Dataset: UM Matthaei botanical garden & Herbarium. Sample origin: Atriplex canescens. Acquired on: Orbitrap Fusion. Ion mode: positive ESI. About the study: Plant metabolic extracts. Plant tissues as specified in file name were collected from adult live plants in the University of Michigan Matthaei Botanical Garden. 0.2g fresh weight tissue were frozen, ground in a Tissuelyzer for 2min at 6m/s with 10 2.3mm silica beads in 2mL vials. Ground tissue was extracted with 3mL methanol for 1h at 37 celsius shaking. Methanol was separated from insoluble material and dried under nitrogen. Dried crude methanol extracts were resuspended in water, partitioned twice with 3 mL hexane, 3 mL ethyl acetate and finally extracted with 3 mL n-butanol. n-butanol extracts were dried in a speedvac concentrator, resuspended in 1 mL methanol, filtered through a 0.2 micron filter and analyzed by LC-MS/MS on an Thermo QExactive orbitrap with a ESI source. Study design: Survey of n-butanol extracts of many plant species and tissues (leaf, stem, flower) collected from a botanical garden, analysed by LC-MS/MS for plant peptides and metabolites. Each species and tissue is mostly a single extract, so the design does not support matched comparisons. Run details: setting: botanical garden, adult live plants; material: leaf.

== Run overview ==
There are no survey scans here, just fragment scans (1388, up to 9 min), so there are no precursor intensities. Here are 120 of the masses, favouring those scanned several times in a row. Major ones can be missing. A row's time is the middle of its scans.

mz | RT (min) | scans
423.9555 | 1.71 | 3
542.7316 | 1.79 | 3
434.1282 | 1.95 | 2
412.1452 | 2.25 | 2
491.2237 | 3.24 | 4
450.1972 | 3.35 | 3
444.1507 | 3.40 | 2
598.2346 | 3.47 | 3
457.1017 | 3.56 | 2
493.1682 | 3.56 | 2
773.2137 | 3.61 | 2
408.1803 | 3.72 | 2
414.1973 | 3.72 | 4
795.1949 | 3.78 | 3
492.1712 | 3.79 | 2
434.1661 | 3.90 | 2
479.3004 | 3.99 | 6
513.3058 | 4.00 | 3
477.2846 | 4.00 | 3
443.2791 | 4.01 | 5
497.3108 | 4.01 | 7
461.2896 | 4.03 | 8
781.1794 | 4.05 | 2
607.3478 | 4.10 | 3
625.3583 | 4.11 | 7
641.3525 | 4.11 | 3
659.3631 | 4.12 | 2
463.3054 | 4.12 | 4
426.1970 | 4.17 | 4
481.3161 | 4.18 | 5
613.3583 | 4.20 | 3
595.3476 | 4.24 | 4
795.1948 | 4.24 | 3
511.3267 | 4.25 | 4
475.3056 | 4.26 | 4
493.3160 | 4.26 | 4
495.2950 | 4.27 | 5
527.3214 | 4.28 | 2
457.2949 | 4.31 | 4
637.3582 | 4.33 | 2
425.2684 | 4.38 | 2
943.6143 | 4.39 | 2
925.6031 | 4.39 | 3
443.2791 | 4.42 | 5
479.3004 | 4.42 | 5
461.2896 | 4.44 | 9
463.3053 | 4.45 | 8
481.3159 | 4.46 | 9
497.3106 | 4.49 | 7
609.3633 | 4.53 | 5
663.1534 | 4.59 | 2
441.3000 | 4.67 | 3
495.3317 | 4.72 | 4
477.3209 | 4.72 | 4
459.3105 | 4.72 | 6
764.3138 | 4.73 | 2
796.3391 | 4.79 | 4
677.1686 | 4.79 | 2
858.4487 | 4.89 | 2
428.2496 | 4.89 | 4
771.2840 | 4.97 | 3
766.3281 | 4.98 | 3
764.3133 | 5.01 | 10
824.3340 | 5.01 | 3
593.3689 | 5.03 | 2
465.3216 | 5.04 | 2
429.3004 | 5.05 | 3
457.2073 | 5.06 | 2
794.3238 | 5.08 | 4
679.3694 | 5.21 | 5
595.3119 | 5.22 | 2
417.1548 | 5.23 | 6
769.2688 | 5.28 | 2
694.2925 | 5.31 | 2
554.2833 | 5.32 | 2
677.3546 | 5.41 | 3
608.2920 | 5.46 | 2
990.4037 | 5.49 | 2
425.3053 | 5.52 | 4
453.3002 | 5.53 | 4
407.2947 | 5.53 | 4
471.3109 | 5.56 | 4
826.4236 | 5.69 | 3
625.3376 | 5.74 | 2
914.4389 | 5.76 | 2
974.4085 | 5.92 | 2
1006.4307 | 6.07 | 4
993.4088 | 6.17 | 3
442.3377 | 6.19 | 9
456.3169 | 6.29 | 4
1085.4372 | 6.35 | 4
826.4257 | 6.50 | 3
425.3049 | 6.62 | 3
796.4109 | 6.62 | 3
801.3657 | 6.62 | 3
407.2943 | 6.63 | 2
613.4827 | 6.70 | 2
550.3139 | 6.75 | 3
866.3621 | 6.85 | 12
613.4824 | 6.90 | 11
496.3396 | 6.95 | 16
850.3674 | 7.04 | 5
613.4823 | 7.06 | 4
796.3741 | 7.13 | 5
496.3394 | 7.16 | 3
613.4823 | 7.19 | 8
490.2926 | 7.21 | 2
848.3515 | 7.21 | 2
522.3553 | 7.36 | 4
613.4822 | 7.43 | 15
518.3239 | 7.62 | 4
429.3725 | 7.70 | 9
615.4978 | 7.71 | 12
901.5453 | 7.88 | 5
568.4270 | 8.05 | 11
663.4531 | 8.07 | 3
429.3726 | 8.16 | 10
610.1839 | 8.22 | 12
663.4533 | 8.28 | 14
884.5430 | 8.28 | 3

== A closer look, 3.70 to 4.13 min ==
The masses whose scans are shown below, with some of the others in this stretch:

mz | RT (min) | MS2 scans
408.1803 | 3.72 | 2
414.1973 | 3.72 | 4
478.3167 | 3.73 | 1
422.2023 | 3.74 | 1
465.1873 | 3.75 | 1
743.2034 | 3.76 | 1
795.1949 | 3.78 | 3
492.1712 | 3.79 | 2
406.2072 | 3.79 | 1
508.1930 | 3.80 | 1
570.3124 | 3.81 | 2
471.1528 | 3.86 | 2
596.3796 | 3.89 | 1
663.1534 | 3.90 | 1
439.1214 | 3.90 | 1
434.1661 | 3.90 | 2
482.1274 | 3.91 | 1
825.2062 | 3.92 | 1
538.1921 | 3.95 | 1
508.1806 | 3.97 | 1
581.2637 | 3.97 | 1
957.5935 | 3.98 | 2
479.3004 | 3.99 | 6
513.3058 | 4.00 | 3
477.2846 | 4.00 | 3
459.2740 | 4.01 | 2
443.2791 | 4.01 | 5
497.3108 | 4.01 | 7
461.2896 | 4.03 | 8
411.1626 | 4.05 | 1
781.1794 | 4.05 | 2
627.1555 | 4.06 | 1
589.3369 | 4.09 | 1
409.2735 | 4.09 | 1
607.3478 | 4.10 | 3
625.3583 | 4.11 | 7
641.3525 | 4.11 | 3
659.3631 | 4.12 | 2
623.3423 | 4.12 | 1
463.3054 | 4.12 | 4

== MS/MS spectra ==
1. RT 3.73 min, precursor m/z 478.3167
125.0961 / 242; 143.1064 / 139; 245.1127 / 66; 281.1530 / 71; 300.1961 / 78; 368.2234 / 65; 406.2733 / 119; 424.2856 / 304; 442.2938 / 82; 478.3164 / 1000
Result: Best ion formula, uncertain: C27H44NO6+. Estimated probability 0.76.
Peaks: 125.0961 C8H13O+; 143.1064 C8H15O2+; 300.1961 C19H26NO2+; 406.2733 C27H36NO2+; 424.2856 C27H38NO3+; 442.2938 C27H40NO4+; 478.3164 precursor

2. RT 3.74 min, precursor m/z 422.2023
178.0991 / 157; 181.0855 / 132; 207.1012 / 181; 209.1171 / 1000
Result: C18H32NO10+; most likely C18H28O10 as [M+NH4]+. No structure assigned. This scan alone may not settle the call. Estimated probability 0.70.
Peaks: 178.0991 C11H14O2+•; 181.0855 C10H13O3+; 207.1012 C12H15O3+; 209.1171 C12H17O3+

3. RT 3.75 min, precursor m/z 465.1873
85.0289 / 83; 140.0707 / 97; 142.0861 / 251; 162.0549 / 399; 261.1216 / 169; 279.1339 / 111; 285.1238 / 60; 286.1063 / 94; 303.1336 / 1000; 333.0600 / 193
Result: C22H29N2O9+; most likely C22H28N2O9 as [M+H]+. No structure assigned. This scan alone may not settle the call. Estimated probability 0.89.
Peaks: 85.0289 C4H5O2+; 140.0707 C7H10NO2+; 142.0861 C7H12NO2+; 162.0549 C9H8NO2+; 279.1339 C14H19N2O4+; 285.1238 C16H17N2O3+; 286.1063 C16H16NO4+; 303.1336 C16H19N2O4+; 333.0600 C16H13O8+

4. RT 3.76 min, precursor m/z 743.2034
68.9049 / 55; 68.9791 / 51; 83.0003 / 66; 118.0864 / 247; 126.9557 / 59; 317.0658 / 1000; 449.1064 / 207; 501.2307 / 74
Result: The ion is C32H39O20+. Estimated probability 0.91.
Peaks: 317.0658 C16H13O7+; 449.1064 C21H21O11+

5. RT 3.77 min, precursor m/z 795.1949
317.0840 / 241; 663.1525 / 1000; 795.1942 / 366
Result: The ion is C33H40NaO21+. Estimated probability 0.99.
Peaks: 317.0840 C11H18NaO9+; 663.1525 C28H32NaO17+; 795.1942 precursor

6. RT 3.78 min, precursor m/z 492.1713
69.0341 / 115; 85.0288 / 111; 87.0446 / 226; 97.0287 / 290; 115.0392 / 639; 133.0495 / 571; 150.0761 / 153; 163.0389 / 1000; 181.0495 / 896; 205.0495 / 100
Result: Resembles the [M+NH4]+ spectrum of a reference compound (O=C(O)CCc1cc2ccoc2cc1OC1OC(COC2OCC(O)(CO)C2O)C(O)C(O)C1O, m/z 518.1868); the precursor differs by -C2H2. (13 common, 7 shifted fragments) Ion C20H30NO13+, neutral C20H26O13. The link is tentative.
Peaks: 69.0341 C4H5O+; 85.0288 C4H5O2+; 87.0446 C4H7O2+; 97.0287 C5H5O2+; 115.0392 C5H7O3+; 133.0495 C5H9O4+; 150.0761 C5H12NO4+; 163.0389 C9H7O3+; 181.0495 C9H9O4+; 205.0495 C11H9O4+

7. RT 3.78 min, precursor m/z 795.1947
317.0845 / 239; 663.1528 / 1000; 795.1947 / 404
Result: The ion is C33H40NaO21+. Estimated probability 0.99. Likely class: Flavonoids.
Peaks: 317.0845 C11H18NaO9+; 663.1528 C28H32NaO17+; 795.1947 precursor

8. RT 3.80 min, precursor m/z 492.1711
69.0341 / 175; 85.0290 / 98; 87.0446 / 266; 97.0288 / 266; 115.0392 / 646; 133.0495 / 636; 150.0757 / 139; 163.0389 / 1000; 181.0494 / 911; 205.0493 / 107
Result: C20H30NO13+; most likely C20H26O13 as [M+NH4]+. No structure assigned. Estimated probability 1.00.
Chance of each structure for C20H26O13 [M+NH4]+: Caffeic acid [apiosyl-(1->6)-glucosyl] ester, O=C(C=Cc1ccc(O)c(O)c1)OC1OC(COC2OCC(O)(CO)C2O)C(O)C(O)C1O (0.12); O=C(O)C=Cc1ccc(OC2OC(COC3OCC(O)(CO)C3O)C(O)C(O)C2O)c(O)c1 (in silico) (0.03); O=C(O)C=Cc1ccc(OC2OC(CO)C(O)C(O)C2OC2OCC(O)(CO)C2O)c(O)c1 (in silico) (0.03); something else (0.82)
Peaks: 69.0341 C4H5O+; 85.0290 C4H5O2+; 87.0446 C4H7O2+; 97.0288 C5H5O2+; 115.0392 C5H7O3+; 133.0495 C5H9O4+; 150.0757 C5H12NO4+; 163.0389 C9H7O3+; 181.0494 C9H9O4+; 205.0493 C11H9O4+

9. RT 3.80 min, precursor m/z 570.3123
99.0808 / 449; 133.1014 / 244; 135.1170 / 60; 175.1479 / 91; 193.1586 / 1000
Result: C25H48NO13+; most likely C25H44O13 as [M+NH4]+. No structure assigned. Estimated probability 0.97.
Peaks: 99.0808 C6H11O+; 133.1014 C10H13+; 135.1170 C10H15+; 175.1479 C13H19+; 193.1586 C13H21O+

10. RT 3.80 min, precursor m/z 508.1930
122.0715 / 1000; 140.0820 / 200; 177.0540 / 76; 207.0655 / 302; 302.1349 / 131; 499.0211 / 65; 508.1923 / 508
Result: Best ion formula, uncertain: C21H32NO13+. What was isolated is the M+2 isotope of that ion.

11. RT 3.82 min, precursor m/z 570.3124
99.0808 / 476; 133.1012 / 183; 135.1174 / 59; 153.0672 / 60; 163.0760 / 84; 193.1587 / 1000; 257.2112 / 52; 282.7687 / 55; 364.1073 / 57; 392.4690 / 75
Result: C25H48NO13+; most likely C25H44O13 as [M+NH4]+. No structure assigned. Estimated probability 0.96.
Peaks: 99.0808 C6H11O+; 133.1012 C10H13+; 135.1174 C10H15+; 163.0760 C10H11O2+; 193.1587 C13H21O+; 257.2112 C15H29O3+; 364.1073 C10H22NO13+

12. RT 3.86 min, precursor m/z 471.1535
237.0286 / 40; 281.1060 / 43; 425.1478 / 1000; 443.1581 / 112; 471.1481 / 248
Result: C19H27N4O8S+; most likely C19H26N4O8S as [M+H]+. No structure assigned. This scan alone may not settle the call. Estimated probability 0.77.
Chance of each structure for C19H26N4O8S [M+H]+: NC(CCC(=O)NC(CSC(=O)NCCc1ccc(O)cc1)C(=O)NCC(=O)O)C(=O)O (in silico) (0.12); something else (0.88)
Peaks: 425.1478 C18H25N4O6S+; 443.1581 C18H27N4O7S+

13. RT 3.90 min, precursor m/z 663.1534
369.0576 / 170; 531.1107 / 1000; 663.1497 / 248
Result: C28H32NaO17+; most likely C28H32O17 as [M+Na]+. No structure assigned. Estimated probability 0.95.
Peaks: 369.0576 C17H14NaO8+; 531.1107 C23H24NaO13+; 663.1497 precursor

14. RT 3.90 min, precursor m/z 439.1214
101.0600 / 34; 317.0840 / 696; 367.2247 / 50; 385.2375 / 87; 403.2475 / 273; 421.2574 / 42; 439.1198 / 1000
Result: Best ion formula, uncertain: C18H24NaO11+. Estimated probability 0.75.
Chance of each structure for C18H24O11 [M+Na]+: O=C(OC1OC(COC2OCC(O)C(O)C2O)C(O)C(O)C1O)c1ccccc1 (0.13); Paeonicluside, O=Cc1ccccc1OC1OC(COC2OCC(O)C(O)C2O)C(O)C(O)C1O (0.04); O=C(OC1OC(COC2OC(CO)C(O)C2O)C(O)C(O)C1O)c1ccccc1 (0.04); something else (0.79)
Peaks: 101.0600 C5H9O2+; 317.0840 C11H18NaO9+; 439.1198 precursor

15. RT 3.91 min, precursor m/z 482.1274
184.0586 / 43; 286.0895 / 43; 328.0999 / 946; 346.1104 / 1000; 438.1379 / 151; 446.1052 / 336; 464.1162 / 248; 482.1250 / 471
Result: Mass differences fit H2O to 464.1162, 2 H2O to 446.1052, CO2 to 438.1379. Ranked ion formulas (unconfirmed): C19H25NNaO12+ 0.82; C25H24NO7S+ 0.17. If right, neutral C19H25NO12, [M+Na]+. If C19H25NNaO12+: assigned product ions: 464.1162 C19H23NNaO11+, 438.1379 C18H25NNaO10+, 346.1104 C12H21NNaO9+, 328.0999 C12H19NNaO8+, 286.0895 C10H17NNaO7+, 184.0586 C6H11NNaO4+.

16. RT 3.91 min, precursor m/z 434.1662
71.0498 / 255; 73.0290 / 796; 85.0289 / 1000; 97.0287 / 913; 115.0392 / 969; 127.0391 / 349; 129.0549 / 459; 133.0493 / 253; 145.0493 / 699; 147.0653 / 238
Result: C18H28NO11+; most likely C18H24O11 as [M+NH4]+. No structure assigned. Estimated probability 0.98.
Chance of each structure for C18H24O11 [M+NH4]+: O=C(OC1OC(COC2OCC(O)C(O)C2O)C(O)C(O)C1O)c1ccccc1 (0.49); Paeonicluside, O=Cc1ccccc1OC1OC(COC2OCC(O)C(O)C2O)C(O)C(O)C1O (0.07); something else (0.44)
Peaks: 71.0498 C4H7O+; 73.0290 C3H5O2+; 85.0289 C4H5O2+; 97.0287 C5H5O2+; 115.0392 C5H7O3+; 127.0391 C6H7O3+; 129.0549 C6H9O3+; 133.0493 C5H9O4+; 145.0493 C6H9O4+; 147.0653 C6H11O4+

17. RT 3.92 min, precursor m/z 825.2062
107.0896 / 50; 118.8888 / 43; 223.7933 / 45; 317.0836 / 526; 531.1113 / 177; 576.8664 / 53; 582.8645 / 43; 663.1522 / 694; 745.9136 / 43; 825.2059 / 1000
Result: C34H42NaO22+; most likely C34H42O22 as [M+Na]+. No structure assigned. Estimated probability 0.74.
Peaks: 317.0836 C11H18NaO9+; 663.1522 C28H32NaO17+; 825.2059 precursor

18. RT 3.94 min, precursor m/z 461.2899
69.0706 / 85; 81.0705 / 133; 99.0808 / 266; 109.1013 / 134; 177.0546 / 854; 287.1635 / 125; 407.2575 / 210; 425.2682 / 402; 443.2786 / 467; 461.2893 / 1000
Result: The ion is C27H41O6+. Estimated probability 1.00.
Peaks: 69.0706 C5H9+; 81.0705 C6H9+; 99.0808 C6H11O+; 109.1013 C8H13+; 177.0546 C10H9O3+; 287.1635 C18H23O3+; 407.2575 C27H35O3+; 425.2682 C27H37O4+; 443.2786 C27H39O5+; 461.2893 precursor

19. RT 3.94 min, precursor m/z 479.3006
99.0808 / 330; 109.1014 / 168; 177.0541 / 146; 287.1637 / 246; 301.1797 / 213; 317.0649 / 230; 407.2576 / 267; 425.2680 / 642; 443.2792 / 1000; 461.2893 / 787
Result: The ion is C27H43O7+. Estimated probability 0.99.
Peaks: 99.0808 C6H11O+; 109.1014 C8H13+; 177.0541 C10H9O3+; 287.1637 C18H23O3+; 301.1797 C19H25O3+; 407.2576 C27H35O3+; 425.2680 C27H37O4+; 443.2792 C27H39O5+; 461.2893 C27H41O6+

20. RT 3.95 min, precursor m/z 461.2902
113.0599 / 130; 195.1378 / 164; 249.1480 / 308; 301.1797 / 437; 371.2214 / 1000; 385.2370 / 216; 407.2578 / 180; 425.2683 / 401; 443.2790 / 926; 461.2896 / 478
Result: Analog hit: Ecdysterone | CC(C)(O)CCC(O)C(C)(O)C1CCC2(O)C3=CC(=O)C4CC(O)C(O)CC4(C)C3CCC12C | [M+H-2H2O]+ | delta +15.9949 | +O. (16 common, 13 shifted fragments) That gives C27H41O6+. The scaffold is a hypothesis.
Peaks: 113.0599 C6H9O2+; 195.1378 C12H19O2+; 249.1480 C15H21O3+; 301.1797 C19H25O3+; 371.2214 C23H31O4+; 407.2578 C27H35O3+; 425.2683 C27H37O4+; 443.2790 C27H39O5+; 461.2896 precursor

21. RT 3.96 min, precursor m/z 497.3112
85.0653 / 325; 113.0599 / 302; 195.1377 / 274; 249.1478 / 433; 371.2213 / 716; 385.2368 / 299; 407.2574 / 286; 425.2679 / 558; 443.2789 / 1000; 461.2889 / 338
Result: The ion is C27H45O8+. Estimated probability 1.00. Likely class: Steroids and steroid derivatives.
Peaks: 85.0653 C5H9O+; 113.0599 C6H9O2+; 195.1377 C12H19O2+; 249.1478 C15H21O3+; 385.2368 C24H33O4+; 407.2574 C27H35O3+; 425.2679 C27H37O4+; 443.2789 C27H39O5+; 461.2889 C27H41O6+

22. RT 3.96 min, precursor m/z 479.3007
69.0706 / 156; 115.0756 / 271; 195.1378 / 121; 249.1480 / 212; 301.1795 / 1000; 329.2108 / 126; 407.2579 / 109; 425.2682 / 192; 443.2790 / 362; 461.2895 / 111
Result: Level 3: related to the [M+H-H2O]+ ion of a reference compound, CC(CC(O)C(C)(O)C1CCC2(O)C3=CC(=O)C4CC(O)C(O)CC4(C)C3CCC12C)C(C)(O)CO, with -CH2 (-14.0157 Da). 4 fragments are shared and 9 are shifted. Ion formula C27H43O7+. The scaffold is a hypothesis.
Peaks: 69.0706 C5H9+; 115.0756 C6H11O2+; 301.1795 C19H25O3+; 329.2108 C21H29O3+; 407.2579 C27H35O3+; 425.2682 C27H37O4+; 443.2790 C27H39O5+; 461.2895 C27H41O6+

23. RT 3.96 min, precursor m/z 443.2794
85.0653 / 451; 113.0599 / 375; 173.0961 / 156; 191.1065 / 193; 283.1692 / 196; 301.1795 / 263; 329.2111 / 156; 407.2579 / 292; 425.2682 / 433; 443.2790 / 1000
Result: The ion is C27H39O5+. Estimated probability 1.00.
Peaks: 85.0653 C5H9O+; 113.0599 C6H9O2+; 173.0961 C12H13O+; 191.1065 C12H15O2+; 283.1692 C19H23O2+; 301.1795 C19H25O3+; 329.2111 C21H29O3+; 407.2579 C27H35O3+; 425.2682 C27H37O4+; 443.2790 precursor

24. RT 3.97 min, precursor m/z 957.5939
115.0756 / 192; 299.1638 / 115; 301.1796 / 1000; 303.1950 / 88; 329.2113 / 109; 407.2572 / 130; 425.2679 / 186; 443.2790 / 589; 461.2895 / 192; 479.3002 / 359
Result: The ion is C54H85O14+. Estimated probability 0.99.
Peaks: 115.0756 C6H11O2+; 299.1638 C19H23O3+; 301.1796 C19H25O3+; 303.1950 C19H27O3+; 329.2113 C21H29O3+; 407.2572 C27H35O3+; 425.2679 C27H37O4+; 443.2790 C27H39O5+; 461.2895 C27H41O6+; 479.3002 C27H43O7+

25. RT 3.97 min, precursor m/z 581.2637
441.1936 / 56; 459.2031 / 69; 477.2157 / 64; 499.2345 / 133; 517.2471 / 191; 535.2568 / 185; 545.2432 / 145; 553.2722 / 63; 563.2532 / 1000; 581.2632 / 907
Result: Mass differences fit H2O to 563.2532, 2 H2O to 545.2432, CH2O2 to 535.2568, CH2O2 + H2O to 517.2471. Ranked ion formulas (unconfirmed): C27H41N4O8S+ 0.16.

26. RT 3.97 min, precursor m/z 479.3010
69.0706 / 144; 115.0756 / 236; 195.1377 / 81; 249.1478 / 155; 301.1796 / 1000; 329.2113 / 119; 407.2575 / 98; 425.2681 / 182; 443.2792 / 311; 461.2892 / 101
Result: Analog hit: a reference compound | CC(CC(O)C(C)(O)C1CCC2(O)C3=CC(=O)C4CC(O)C(O)CC4(C)C3CCC12C)C(C)(O)CO | [M+H-H2O]+ | delta -14.0157 | -CH2. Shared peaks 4, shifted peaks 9. Ion formula C27H43O7+. The formula is firmer than the structure.
Peaks: 69.0706 C5H9+; 115.0756 C6H11O2+; 301.1796 C19H25O3+; 329.2113 C21H29O3+; 407.2575 C27H35O3+; 425.2681 C27H37O4+; 443.2792 C27H39O5+; 461.2892 C27H41O6+

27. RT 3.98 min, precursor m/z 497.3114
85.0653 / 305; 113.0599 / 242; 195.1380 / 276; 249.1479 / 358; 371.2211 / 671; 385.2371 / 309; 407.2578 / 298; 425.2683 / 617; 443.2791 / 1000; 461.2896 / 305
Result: The ion is C27H45O8+. Estimated probability 1.00.
Peaks: 85.0653 C5H9O+; 113.0599 C6H9O2+; 195.1380 C12H19O2+; 249.1479 C15H21O3+; 385.2371 C24H33O4+; 407.2578 C27H35O3+; 425.2683 C27H37O4+; 443.2791 C27H39O5+; 461.2896 C27H41O6+

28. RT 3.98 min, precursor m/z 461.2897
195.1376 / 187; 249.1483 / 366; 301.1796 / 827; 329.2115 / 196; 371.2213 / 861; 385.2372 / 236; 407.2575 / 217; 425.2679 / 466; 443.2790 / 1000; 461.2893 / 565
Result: Level 3: related to the [M+H-2H2O]+ ion of Ecdysterone, CC(C)(O)CCC(O)C(C)(O)C1CCC2(O)C3=CC(=O)C4CC(O)C(O)CC4(C)C3CCC12C, with +O (+15.9949 Da). (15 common, 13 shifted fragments) That gives C27H41O6+. The scaffold is a hypothesis.
Peaks: 195.1376 C12H19O2+; 249.1483 C15H21O3+; 301.1796 C19H25O3+; 329.2115 C21H29O3+; 371.2213 C23H31O4+; 407.2575 C27H35O3+; 425.2679 C27H37O4+; 443.2790 C27H39O5+; 461.2893 precursor

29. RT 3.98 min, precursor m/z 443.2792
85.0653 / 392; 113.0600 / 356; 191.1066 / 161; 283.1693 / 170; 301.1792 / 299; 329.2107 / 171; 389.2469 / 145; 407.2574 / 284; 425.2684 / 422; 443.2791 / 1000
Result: The ion is C27H39O5+. Estimated probability 1.00.
Peaks: 85.0653 C5H9O+; 113.0600 C6H9O2+; 191.1066 C12H15O2+; 283.1693 C19H23O2+; 301.1792 C19H25O3+; 329.2107 C21H29O3+; 389.2469 C27H33O2+; 407.2574 C27H35O3+; 425.2684 C27H37O4+; 443.2791 precursor

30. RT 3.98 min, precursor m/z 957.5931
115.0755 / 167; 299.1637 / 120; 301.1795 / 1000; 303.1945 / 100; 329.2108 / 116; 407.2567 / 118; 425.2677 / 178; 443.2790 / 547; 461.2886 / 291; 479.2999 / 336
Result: The ion is C54H85O14+. Estimated probability 0.99. Likely class: Steroids and steroid derivatives.
Peaks: 115.0755 C6H11O2+; 299.1637 C19H23O3+; 301.1795 C19H25O3+; 303.1945 C19H27O3+; 329.2108 C21H29O3+; 407.2567 C27H35O3+; 425.2677 C27H37O4+; 443.2790 C27H39O5+; 461.2886 C27H41O6+; 479.2999 C27H43O7+

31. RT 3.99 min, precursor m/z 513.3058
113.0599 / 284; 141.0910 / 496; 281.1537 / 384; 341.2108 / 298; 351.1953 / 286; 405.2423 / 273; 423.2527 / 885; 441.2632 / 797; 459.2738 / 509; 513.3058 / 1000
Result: C27H45O9+; most likely C27H44O9 as [M+H]+. No structure assigned. Estimated probability 0.98. Likely class: Steroids and steroid derivatives.
Peaks: 113.0599 C6H9O2+; 141.0910 C8H13O2+; 281.1537 C19H21O2+; 423.2527 C27H35O4+; 441.2632 C27H37O5+; 459.2738 C27H39O6+; 513.3058 precursor

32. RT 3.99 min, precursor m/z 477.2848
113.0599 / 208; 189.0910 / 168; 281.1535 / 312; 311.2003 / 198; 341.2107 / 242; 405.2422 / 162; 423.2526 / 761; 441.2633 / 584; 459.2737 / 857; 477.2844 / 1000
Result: Comes out with scan 31, and the two masses fit one molecule, C27H44O9, as [M+H]+ there and [M+H-2H2O]+ here. So this ion is probably C27H41O7+.
Peaks: 113.0599 C6H9O2+; 189.0910 C12H13O2+; 311.2003 C21H27O2+; 341.2107 C22H29O3+; 405.2422 C27H33O3+; 423.2526 C27H35O4+; 441.2633 C27H37O5+; 459.2737 C27H39O6+; 477.2844 precursor

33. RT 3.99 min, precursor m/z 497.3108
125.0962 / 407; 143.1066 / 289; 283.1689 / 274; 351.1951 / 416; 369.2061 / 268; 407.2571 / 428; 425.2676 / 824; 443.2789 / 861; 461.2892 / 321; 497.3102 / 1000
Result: C27H45O8+; most likely C27H44O8 as [M+H]+. No structure assigned. Estimated probability 0.87.
Chance of each structure for C27H44O8 [M+H]+: Turkesterone, CC(C)(O)CCC(O)C(C)(O)C1CCC2(O)C3=CC(=O)C4CC(O)C(O)CC4(C)C3C(O)CC12C (0.10); CC(C)(O)CCC(O)C(C)(O)C1CCC2(O)C3=CC(=O)C4(O)CC(O)C(O)CC4(C)C3CCC12C (0.06); something else (0.84)
Peaks: 125.0962 C8H13O+; 143.1066 C8H15O2+; 407.2571 C27H35O3+; 425.2676 C27H37O4+; 443.2789 C27H39O5+; 461.2892 C27H41O6+; 497.3102 precursor

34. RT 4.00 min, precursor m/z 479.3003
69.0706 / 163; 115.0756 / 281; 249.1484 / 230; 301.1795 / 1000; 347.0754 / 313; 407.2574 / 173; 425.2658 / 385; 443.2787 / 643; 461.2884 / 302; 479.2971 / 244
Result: Elutes with scan 33, and together they fit one molecule, C27H44O8, as [M+H]+ there and [M+H-H2O]+ here. The ion is then C27H43O7+.
Peaks: 69.0706 C5H9+; 115.0756 C6H11O2+; 249.1484 C15H21O3+; 301.1795 C19H25O3+; 407.2574 C27H35O3+; 443.2787 C27H39O5+; 461.2884 C27H41O6+; 479.2971 precursor

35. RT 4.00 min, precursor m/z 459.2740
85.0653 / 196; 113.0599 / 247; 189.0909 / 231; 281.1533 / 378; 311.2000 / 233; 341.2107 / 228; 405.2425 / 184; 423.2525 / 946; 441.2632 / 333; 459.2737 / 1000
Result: The ion is C27H39O6+. Estimated probability 1.00.
Peaks: 85.0653 C5H9O+; 113.0599 C6H9O2+; 189.0909 C12H13O2+; 281.1533 C19H21O2+; 311.2000 C21H27O2+; 341.2107 C22H29O3+; 405.2425 C27H33O3+; 423.2525 C27H35O4+; 441.2632 C27H37O5+; 459.2737 precursor

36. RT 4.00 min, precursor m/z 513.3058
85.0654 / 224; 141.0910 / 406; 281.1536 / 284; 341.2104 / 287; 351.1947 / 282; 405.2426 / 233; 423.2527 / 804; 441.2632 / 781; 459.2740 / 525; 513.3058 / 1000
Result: C27H45O9+; most likely C27H44O9 as [M+H]+. No structure assigned. Estimated probability 0.98. Likely class: Steroids and steroid derivatives.
Peaks: 85.0654 C5H9O+; 141.0910 C8H13O2+; 281.1536 C19H21O2+; 423.2527 C27H35O4+; 441.2632 C27H37O5+; 459.2740 C27H39O6+; 513.3058 precursor

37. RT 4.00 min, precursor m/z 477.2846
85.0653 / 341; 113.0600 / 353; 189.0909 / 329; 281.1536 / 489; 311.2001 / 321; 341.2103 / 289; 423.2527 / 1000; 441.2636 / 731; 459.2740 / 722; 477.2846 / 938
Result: Comes out with scan 31, and the two masses fit one molecule, C27H44O9, as [M+H]+ there and [M+H-2H2O]+ here. That would make the ion C27H41O7+.
Peaks: 85.0653 C5H9O+; 113.0600 C6H9O2+; 189.0909 C12H13O2+; 311.2001 C21H27O2+; 341.2103 C22H29O3+; 423.2527 C27H35O4+; 441.2636 C27H37O5+; 459.2740 C27H39O6+; 477.2846 precursor

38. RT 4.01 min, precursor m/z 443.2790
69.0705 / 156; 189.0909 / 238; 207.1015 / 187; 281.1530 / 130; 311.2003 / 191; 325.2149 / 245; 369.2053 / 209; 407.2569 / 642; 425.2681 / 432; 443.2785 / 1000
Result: The ion is C27H39O5+. Estimated probability 1.00.
Peaks: 69.0705 C5H9+; 189.0909 C12H13O2+; 207.1015 C12H15O3+; 281.1530 C19H21O2+; 311.2003 C21H27O2+; 325.2149 C22H29O2+; 369.2053 C23H29O4+; 407.2569 C27H35O3+; 425.2681 C27H37O4+; 443.2785 precursor

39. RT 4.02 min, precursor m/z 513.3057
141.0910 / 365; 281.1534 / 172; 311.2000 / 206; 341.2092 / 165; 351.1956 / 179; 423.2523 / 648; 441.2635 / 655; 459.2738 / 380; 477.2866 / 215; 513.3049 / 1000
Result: C27H45O9+; most likely C27H44O9 as [M+H]+. No structure assigned. Estimated probability 0.98.
Peaks: 141.0910 C8H13O2+; 281.1534 C19H21O2+; 423.2523 C27H35O4+; 441.2635 C27H37O5+; 459.2738 C27H39O6+; 477.2866 C27H41O7+; 513.3049 precursor

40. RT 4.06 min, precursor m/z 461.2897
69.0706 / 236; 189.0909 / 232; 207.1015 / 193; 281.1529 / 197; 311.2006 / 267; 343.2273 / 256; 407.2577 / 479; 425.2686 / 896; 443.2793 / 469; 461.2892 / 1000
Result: Elutes with scan 33, and together they fit one molecule, C27H44O8, as [M+H]+ there and [M+H-2H2O]+ here. The ion is then C27H41O6+.
Peaks: 69.0706 C5H9+; 189.0909 C12H13O2+; 207.1015 C12H15O3+; 311.2006 C21H27O2+; 343.2273 C22H31O3+; 407.2577 C27H35O3+; 425.2686 C27H37O4+; 443.2793 C27H39O5+; 461.2892 precursor

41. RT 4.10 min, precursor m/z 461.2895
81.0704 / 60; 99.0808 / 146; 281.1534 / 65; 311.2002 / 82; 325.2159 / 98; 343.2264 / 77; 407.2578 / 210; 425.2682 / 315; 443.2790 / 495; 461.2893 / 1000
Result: Comes out with scan 33, and together they fit one molecule, C27H44O8, as [M+H]+ there and [M+H-2H2O]+ here. That would make the ion C27H41O6+.
Peaks: 81.0704 C6H9+; 99.0808 C6H11O+; 311.2002 C21H27O2+; 325.2159 C22H29O2+; 343.2264 C22H31O3+; 407.2578 C27H35O3+; 425.2682 C27H37O4+; 443.2790 C27H39O5+; 461.2893 precursor

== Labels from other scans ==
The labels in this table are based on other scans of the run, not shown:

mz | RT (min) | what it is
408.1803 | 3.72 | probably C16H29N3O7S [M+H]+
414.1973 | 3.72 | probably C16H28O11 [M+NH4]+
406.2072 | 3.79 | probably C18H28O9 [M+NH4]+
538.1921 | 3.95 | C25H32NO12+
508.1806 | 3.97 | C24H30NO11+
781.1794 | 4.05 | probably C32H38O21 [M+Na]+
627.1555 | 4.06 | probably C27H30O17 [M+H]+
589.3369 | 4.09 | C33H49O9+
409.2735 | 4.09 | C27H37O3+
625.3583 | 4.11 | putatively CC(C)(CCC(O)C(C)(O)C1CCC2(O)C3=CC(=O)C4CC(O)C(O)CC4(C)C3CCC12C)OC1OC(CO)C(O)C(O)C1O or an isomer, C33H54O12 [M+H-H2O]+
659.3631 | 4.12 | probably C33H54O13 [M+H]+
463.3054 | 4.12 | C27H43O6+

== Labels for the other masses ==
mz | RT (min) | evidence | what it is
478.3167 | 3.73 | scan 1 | tentatively C27H44NO6+
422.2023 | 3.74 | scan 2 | probably C18H28O10 [M+NH4]+
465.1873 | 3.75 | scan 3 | probably C22H28N2O9 [M+H]+
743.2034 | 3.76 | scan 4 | C32H39O20+
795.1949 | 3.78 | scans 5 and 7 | C33H40NaO21+
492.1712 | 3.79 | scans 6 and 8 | probably C20H26O13 [M+NH4]+
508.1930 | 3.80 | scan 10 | perhaps an isotope peak of C21H32NO13+
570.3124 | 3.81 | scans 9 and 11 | probably C25H44O13 [M+NH4]+
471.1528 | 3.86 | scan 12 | probably C19H26N4O8S [M+H]+
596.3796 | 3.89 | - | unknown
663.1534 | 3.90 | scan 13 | probably C28H32O17 [M+Na]+
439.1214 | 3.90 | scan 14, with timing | probably [M+Na]+ of the molecule that gives 434.1661 (C18H24O11)
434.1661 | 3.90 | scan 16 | probably C18H24O11 [M+NH4]+
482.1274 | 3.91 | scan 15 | unknown
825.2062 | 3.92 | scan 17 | probably C34H42O22 [M+Na]+
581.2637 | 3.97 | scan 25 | unknown
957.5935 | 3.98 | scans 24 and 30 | C54H85O14+
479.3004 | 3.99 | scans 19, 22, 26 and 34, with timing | probably [M+H-H2O]+ of the molecule that gives 497.3108 (C27H44O8)
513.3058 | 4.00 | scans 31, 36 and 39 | probably C27H44O9 [M+H]+
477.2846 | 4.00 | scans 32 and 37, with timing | probably [M+H-2H2O]+ of the molecule that gives 513.3058 (C27H44O9)
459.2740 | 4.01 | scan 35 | C27H39O6+
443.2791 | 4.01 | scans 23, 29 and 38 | C27H39O5+
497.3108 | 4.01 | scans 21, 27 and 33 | probably C27H44O8 [M+H]+
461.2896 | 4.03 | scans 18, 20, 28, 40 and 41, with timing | probably [M+H-2H2O]+ of the molecule that gives 497.3108 (C27H44O8)
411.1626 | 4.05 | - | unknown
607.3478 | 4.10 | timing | probably [M+H-2H2O]+ of the molecule that gives 625.3583 (C33H54O12)
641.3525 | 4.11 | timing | probably [M+H-H2O]+ of the molecule that gives 659.3631 (C33H54O13)
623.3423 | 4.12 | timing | probably [M+H-2H2O]+ of the molecule that gives 659.3631 (C33H54O13)

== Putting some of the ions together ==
- At 3.90 min, 2 masses probably come from one molecule, C18H24O11: 434.1661 [M+NH4]+ and 439.1214 [M+Na]+.
- At 4.00 min, 2 masses probably come from one molecule, C27H44O9: 513.3058 [M+H]+ and 477.2846 [M+H-2H2O]+.
- At 4.01 min, 3 masses probably come from one molecule, C27H44O8: 497.3108 [M+H]+, 479.3004 [M+H-H2O]+ and 461.2896 [M+H-2H2O]+.
- At 4.11 min, 2 masses probably come from one molecule, putatively CC(C)(CCC(O)C(C)(O)C1CCC2(O)C3=CC(=O)C4CC(O)C(O)CC4(C)C3CCC12C)OC1OC(CO)C(O)C(O)C1O or an isomer (C33H54O12): 625.3583 [M+H-H2O]+ and 607.3478 [M+H-2H2O]+.
- At 4.12 min, 3 masses probably come from one molecule, C33H54O13: 659.3631 [M+H]+, 641.3525 [M+H-H2O]+ and 623.3423 [M+H-2H2O]+.